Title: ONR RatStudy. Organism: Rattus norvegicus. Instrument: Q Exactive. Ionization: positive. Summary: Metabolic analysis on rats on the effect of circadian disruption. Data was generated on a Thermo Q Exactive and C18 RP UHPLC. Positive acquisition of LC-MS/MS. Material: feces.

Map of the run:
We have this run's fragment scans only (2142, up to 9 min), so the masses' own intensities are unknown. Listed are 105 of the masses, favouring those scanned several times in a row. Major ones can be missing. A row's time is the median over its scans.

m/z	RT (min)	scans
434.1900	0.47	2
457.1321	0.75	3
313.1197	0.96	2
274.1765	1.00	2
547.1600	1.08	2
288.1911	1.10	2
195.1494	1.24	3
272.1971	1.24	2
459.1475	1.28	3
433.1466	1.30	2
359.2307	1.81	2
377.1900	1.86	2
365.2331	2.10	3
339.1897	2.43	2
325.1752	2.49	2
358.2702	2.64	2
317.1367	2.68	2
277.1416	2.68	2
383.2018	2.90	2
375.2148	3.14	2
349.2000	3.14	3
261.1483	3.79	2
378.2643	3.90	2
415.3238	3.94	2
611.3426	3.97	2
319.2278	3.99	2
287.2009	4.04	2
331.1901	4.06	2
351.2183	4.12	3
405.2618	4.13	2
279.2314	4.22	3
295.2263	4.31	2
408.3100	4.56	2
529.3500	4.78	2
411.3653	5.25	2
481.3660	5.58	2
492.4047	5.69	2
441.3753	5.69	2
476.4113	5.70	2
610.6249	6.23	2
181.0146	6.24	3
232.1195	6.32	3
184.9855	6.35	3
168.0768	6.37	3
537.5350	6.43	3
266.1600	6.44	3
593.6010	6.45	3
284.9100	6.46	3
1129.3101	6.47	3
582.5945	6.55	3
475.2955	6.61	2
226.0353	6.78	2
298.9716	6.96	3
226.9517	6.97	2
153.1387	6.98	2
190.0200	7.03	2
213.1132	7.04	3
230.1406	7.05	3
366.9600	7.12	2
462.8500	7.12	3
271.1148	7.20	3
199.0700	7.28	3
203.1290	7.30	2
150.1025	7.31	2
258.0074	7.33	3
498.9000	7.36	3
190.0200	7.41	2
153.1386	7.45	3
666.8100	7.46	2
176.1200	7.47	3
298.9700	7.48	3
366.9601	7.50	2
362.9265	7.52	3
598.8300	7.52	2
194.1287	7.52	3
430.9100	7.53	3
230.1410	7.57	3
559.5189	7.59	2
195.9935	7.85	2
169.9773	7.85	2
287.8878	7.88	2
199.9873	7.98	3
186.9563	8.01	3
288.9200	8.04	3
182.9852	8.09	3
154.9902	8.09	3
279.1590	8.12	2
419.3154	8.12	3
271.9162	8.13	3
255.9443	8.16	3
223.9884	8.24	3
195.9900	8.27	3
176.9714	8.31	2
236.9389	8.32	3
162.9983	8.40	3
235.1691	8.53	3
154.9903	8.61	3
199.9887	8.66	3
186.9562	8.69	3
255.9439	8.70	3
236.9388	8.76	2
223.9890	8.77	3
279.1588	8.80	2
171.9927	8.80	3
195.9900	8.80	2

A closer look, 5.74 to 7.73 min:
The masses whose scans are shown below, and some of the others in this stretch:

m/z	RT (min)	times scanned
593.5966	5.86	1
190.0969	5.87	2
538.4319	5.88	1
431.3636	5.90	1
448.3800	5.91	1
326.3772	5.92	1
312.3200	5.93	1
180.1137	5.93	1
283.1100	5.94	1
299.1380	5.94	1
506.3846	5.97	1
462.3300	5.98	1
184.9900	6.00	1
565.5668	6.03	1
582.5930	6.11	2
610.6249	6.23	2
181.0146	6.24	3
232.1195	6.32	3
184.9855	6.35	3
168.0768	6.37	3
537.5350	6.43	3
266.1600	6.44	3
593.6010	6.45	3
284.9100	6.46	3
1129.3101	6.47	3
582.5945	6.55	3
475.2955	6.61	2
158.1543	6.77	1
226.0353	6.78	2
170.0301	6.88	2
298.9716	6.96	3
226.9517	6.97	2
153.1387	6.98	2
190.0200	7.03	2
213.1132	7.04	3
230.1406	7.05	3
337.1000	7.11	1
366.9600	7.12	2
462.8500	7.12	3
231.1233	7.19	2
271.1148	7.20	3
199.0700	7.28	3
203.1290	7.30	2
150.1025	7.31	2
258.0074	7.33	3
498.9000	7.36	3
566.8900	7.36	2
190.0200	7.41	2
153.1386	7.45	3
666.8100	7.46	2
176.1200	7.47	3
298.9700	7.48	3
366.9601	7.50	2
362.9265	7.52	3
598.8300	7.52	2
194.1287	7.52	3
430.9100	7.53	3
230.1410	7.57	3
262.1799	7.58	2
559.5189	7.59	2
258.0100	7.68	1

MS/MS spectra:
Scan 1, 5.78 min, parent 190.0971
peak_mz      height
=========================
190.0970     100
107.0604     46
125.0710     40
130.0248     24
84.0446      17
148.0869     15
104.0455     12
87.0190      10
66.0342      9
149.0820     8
C10H12N3O+; most likely C10H11N3O as [M+H]+. No structure assigned. This scan alone may not settle the call.
Chance of each structure for C10H11N3O [M+H]+:
Cc1cc(C)n2c(=O)cc(C)nc2n1 (in silico), p=18%
something else, p=82%
Peak formulas, by exact mass:
190.0970 precursor
148.0869 C8H10N3+ loss of C2H2O
125.0710 C6H9N2O+ loss of C4H3N
107.0604 C6H7N2+ loss of C4H5NO
84.0446 C4H6NO+ loss of C6H6N2
66.0342 C4H4N+ loss of C6H8N2O

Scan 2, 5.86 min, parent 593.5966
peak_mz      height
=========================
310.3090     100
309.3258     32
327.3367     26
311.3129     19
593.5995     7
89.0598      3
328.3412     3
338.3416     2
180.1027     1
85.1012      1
Likely CCCCCCCCCCCCCCCCCC(=O)NCCNC(=O)CCCCCCCCCCCCCCCCC or a close isomer (C38H76N2O2, [M+H]+). Class: Fatty Acyls.
Peak formulas, by exact mass:
593.5995 precursor
327.3367 C20H43N2O+
310.3090 C20H40NO+
309.3258 C20H41N2+

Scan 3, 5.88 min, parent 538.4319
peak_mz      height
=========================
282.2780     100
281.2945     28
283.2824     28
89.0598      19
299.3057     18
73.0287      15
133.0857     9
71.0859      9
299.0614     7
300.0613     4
Ion formula probably C28H60NO8+.
Peak formulas, by exact mass:
282.2780 C18H36NO+
73.0287 C3H5O2+
71.0859 C5H11+

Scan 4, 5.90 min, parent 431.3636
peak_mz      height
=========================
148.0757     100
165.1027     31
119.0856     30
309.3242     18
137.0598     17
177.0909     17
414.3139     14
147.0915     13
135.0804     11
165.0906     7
C27H47N2O2+; most likely C27H46N2O2 as [M+H]+. No structure assigned. Class: Benzene and substituted derivatives. This scan alone may not settle the call.
Chance of each structure for C27H46N2O2 [M+H]+:
CCCCCCCCCCCCCCCCCC(=O)NCCNC(=O)c1ccccc1 (in silico), p=20%
something else, p=80%
Peak formulas, by exact mass:
177.0909 C11H13O2+
165.1027 C9H13N2O+
165.0906 C10H13O2+
148.0757 C9H10NO+
147.0915 C9H11N2+
137.0598 C8H9O2+
135.0804 C9H11O+
119.0856 C9H11+

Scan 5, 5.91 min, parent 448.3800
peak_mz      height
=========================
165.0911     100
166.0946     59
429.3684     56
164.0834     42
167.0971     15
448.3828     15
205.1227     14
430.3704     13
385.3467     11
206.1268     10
Ion formula probably C28H50NO3+. This ion alone may not settle the call.
Peak formulas, by exact mass:
448.3828 precursor
385.3467 C27H45O+ loss of CH5NO2
205.1227 C13H17O2+
165.0911 C10H13O2+
164.0834 C10H12O2+•

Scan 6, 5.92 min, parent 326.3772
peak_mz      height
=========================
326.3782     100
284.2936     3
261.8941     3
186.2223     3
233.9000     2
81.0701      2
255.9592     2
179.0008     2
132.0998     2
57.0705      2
Ion formula probably C22H48N+. This scan alone may not settle the call.

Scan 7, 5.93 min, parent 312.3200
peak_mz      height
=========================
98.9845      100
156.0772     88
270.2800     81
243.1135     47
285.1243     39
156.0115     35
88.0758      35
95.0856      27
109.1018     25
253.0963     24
By mass alone: 109.1018 C8H13+, 95.0856 C7H11+, 88.0758 C4H10NO+. Formula: undetermined. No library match.

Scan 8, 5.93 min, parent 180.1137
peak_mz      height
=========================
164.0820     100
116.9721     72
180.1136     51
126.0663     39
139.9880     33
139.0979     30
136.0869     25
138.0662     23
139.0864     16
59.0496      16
Ion formula probably C9H14N3O+.
Peak formulas, by exact mass:
180.1136 precursor
164.0820 C8H10N3O+ loss of CH4
139.0864 C7H11N2O+ loss of C2H3N
138.0662 C6H8N3O+ loss of C3H6
136.0869 C7H10N3+ loss of C2H4O
126.0663 C5H8N3O+ loss of C4H6
59.0496 C3H7O+ loss of C6H7N3

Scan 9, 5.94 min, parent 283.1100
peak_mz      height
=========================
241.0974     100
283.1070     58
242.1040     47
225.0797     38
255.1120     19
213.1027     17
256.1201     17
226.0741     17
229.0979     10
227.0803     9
C16H15N2O3+; most likely C16H14N2O3 as [M+H]+. No structure assigned.
Peak formulas, by exact mass:
283.1070 precursor
255.1120 C15H15N2O2+ loss of CO
242.1040 C14H14N2O2+•
241.0974 C14H13N2O2+ loss of C2H2O
229.0979 C13H13N2O2+ loss of C3H2O
227.0803 C13H11N2O2+ loss of C3H4O
226.0741 C13H10N2O2+•
225.0797 C14H11NO2+•
213.1027 C13H13N2O+ loss of C3H2O2

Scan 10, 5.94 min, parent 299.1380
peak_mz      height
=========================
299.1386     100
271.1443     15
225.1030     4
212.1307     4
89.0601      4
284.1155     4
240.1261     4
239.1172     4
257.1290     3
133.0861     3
C17H19N2O3+; most likely C17H18N2O3 as [M+H]+. No structure assigned. This scan alone may not settle the call.
Peak formulas, by exact mass:
299.1386 precursor
284.1155 C16H16N2O3+•
271.1443 C16H19N2O2+ loss of CO
257.1290 C15H17N2O2+ loss of C2H2O
240.1261 C15H16N2O+•
239.1172 C15H15N2O+ loss of C2H4O2
225.1030 C14H13N2O+ loss of C3H6O2
212.1307 C14H16N2+•

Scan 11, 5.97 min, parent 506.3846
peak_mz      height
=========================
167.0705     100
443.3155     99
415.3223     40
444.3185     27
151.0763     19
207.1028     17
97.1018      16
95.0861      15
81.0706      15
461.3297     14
Ion formula probably C30H52NO5+.
Peak formulas, by exact mass:
461.3297 C28H45O5+ loss of C2H7N
443.3155 C28H43O4+
415.3223 C27H43O3+ loss of C3H9NO2
207.1028 C12H15O3+
167.0705 C9H11O3+
151.0763 C9H11O2+
97.1018 C7H13+
95.0861 C7H11+
81.0706 C6H9+

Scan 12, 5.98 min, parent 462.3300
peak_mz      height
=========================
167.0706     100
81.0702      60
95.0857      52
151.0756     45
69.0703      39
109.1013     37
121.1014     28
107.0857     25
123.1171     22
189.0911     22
By mass alone: 123.1171 C9H15+, 121.1014 C9H13+, 109.1013 C8H13+, 107.0857 C8H11+, 95.0857 C7H11+, 81.0702 C6H9+, 69.0703 C5H9+. Candidate ion formulas, none certain: C26H44N3O4+ 0.20. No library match.

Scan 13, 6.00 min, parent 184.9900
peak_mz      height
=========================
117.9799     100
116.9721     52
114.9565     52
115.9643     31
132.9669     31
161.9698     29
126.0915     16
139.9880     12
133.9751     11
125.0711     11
Likely inorganic or metal-containing ion.

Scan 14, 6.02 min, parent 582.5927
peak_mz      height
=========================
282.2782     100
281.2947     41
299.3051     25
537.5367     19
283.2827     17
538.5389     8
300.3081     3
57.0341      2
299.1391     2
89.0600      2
Ion formula probably C36H76N3O2+.
Chance of each structure for C36H72N2O2 [M+NH4]+:
N-[2-(hexadecanoylamino)ethyl]octadecanamide, CCCCCCCCCCCCCCCCCC(=O)NCCNC(=O)CCCCCCCCCCCCCCC, p=16%
something else, p=84%
Peak formulas, by exact mass:
537.5367 C34H69N2O2+ loss of C2H7N
299.3051 C18H39N2O+
282.2782 C18H36NO+
281.2947 C18H37N2+

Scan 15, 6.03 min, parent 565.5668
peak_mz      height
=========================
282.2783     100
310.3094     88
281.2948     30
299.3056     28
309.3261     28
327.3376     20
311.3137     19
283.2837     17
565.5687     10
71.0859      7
Likely N-[2-(hexadecanoylamino)ethyl]octadecanamide, CCCCCCCCCCCCCCCCCC(=O)NCCNC(=O)CCCCCCCCCCCCCCC or a close isomer (C36H72N2O2, [M+H]+). Class: Fatty Acyls.
Peak formulas, by exact mass:
565.5687 precursor
327.3376 C20H43N2O+
310.3094 C20H40NO+
309.3261 C20H41N2+
299.3056 C18H39N2O+
282.2783 C18H36NO+
281.2948 C18H37N2+
71.0859 C5H11+

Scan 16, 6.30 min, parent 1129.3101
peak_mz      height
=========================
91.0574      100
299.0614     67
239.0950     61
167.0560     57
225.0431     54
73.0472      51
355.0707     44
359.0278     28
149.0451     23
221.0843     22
Likely siloxane background ion.

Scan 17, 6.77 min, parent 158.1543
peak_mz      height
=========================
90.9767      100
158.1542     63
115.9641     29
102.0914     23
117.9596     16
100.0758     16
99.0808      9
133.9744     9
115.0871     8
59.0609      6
C9H20NO+; most likely C9H19NO as [M+H]+. No structure assigned. Much of the strong signal is not assigned to this ion.

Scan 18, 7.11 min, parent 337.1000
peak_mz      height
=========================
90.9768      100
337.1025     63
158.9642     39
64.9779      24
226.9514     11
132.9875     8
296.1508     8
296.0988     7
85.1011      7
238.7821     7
By mass alone: 85.1011 C6H13+. Formula: undetermined. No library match.

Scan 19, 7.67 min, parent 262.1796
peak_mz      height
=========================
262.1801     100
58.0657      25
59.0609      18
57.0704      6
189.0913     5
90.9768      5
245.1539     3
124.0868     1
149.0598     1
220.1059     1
The ion is C16H24NO2+.
Peak formulas, by exact mass:
262.1801 precursor
245.1539 C16H21O2+ loss of NH3
189.0913 C12H13O2+ loss of C4H11N
149.0598 C9H9O2+ loss of C7H15N
58.0657 C3H8N+
57.0704 C4H9+

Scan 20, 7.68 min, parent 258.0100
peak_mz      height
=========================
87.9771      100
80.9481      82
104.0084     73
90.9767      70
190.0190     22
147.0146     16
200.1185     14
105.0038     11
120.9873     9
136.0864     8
Formula: undetermined. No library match.

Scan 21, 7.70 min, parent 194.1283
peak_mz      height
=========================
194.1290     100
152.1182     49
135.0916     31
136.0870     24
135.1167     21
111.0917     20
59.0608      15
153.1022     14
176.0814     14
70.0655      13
C10H16N3O+; most likely C10H15N3O as [M+H]+. No structure assigned.
Peak formulas, by exact mass:
194.1290 precursor
153.1022 C8H13N2O+ loss of C2H3N
152.1182 C8H14N3+ loss of C2H2O
136.0870 C7H10N3+ loss of C3H6O
135.0916 C8H11N2+ loss of C2H5NO
111.0917 C6H11N2+ loss of C4H5NO
70.0655 C4H8N+ loss of C6H8N2O
59.0608 C2H7N2+ loss of C8H9NO

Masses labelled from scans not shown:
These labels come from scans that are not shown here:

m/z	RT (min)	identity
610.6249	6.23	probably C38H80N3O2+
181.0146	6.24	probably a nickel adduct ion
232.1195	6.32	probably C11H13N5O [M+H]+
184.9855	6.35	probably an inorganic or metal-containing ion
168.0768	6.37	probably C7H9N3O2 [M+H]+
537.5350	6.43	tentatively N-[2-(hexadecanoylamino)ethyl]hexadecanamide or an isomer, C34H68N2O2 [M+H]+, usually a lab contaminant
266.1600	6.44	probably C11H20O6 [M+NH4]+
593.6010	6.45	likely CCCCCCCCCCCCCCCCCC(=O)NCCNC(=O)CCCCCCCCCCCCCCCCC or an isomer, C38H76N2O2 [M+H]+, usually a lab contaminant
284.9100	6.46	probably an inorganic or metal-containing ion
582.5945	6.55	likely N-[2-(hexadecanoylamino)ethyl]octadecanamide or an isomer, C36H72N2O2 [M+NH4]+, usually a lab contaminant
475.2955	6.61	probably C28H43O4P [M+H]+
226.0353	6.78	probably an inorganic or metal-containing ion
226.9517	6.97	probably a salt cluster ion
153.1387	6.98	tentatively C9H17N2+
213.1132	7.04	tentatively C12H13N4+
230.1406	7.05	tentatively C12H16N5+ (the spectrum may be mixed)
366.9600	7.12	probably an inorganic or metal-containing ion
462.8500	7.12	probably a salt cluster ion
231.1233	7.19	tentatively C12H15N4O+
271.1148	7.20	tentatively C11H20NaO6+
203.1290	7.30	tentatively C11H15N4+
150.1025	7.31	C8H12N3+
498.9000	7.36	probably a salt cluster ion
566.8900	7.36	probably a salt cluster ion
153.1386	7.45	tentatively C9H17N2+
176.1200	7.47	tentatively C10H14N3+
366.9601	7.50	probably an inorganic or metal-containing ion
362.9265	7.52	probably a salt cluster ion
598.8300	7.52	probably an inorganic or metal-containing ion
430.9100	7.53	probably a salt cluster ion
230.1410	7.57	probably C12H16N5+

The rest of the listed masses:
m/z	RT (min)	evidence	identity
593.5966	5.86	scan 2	likely CCCCCCCCCCCCCCCCCC(=O)NCCNC(=O)CCCCCCCCCCCCCCCCC or an isomer, C38H76N2O2 [M+H]+, usually a lab contaminant
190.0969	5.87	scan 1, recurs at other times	probably C10H11N3O [M+H]+ (perhaps background, or a peak's tail)
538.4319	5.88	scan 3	tentatively C28H60NO8+
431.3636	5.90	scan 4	probably C27H46N2O2 [M+H]+
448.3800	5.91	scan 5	tentatively C28H50NO3+
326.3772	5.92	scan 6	tentatively C22H48N+
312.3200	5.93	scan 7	unknown
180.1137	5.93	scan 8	tentatively C9H14N3O+
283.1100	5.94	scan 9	probably C16H14N2O3 [M+H]+
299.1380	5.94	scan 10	probably C17H18N2O3 [M+H]+
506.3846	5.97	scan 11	tentatively C30H52NO5+
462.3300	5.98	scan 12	unknown
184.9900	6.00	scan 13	probably an inorganic or metal-containing ion
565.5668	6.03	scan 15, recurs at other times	likely N-[2-(hexadecanoylamino)ethyl]octadecanamide or an isomer, C36H72N2O2 [M+H]+, usually a lab contaminant (perhaps background, or a peak's tail)
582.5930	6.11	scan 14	tentatively C36H76N3O2+
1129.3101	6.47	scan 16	probably a siloxane background ion
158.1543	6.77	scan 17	probably C9H19NO [M+H]+ (the spectrum may be mixed)
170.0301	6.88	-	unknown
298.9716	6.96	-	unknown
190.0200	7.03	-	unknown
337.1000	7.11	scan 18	unknown
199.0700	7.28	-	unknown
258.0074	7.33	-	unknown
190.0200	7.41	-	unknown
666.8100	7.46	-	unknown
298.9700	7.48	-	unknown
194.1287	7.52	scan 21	probably C10H15N3O [M+H]+
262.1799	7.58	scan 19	C16H24NO2+
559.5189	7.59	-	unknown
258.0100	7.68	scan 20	unknown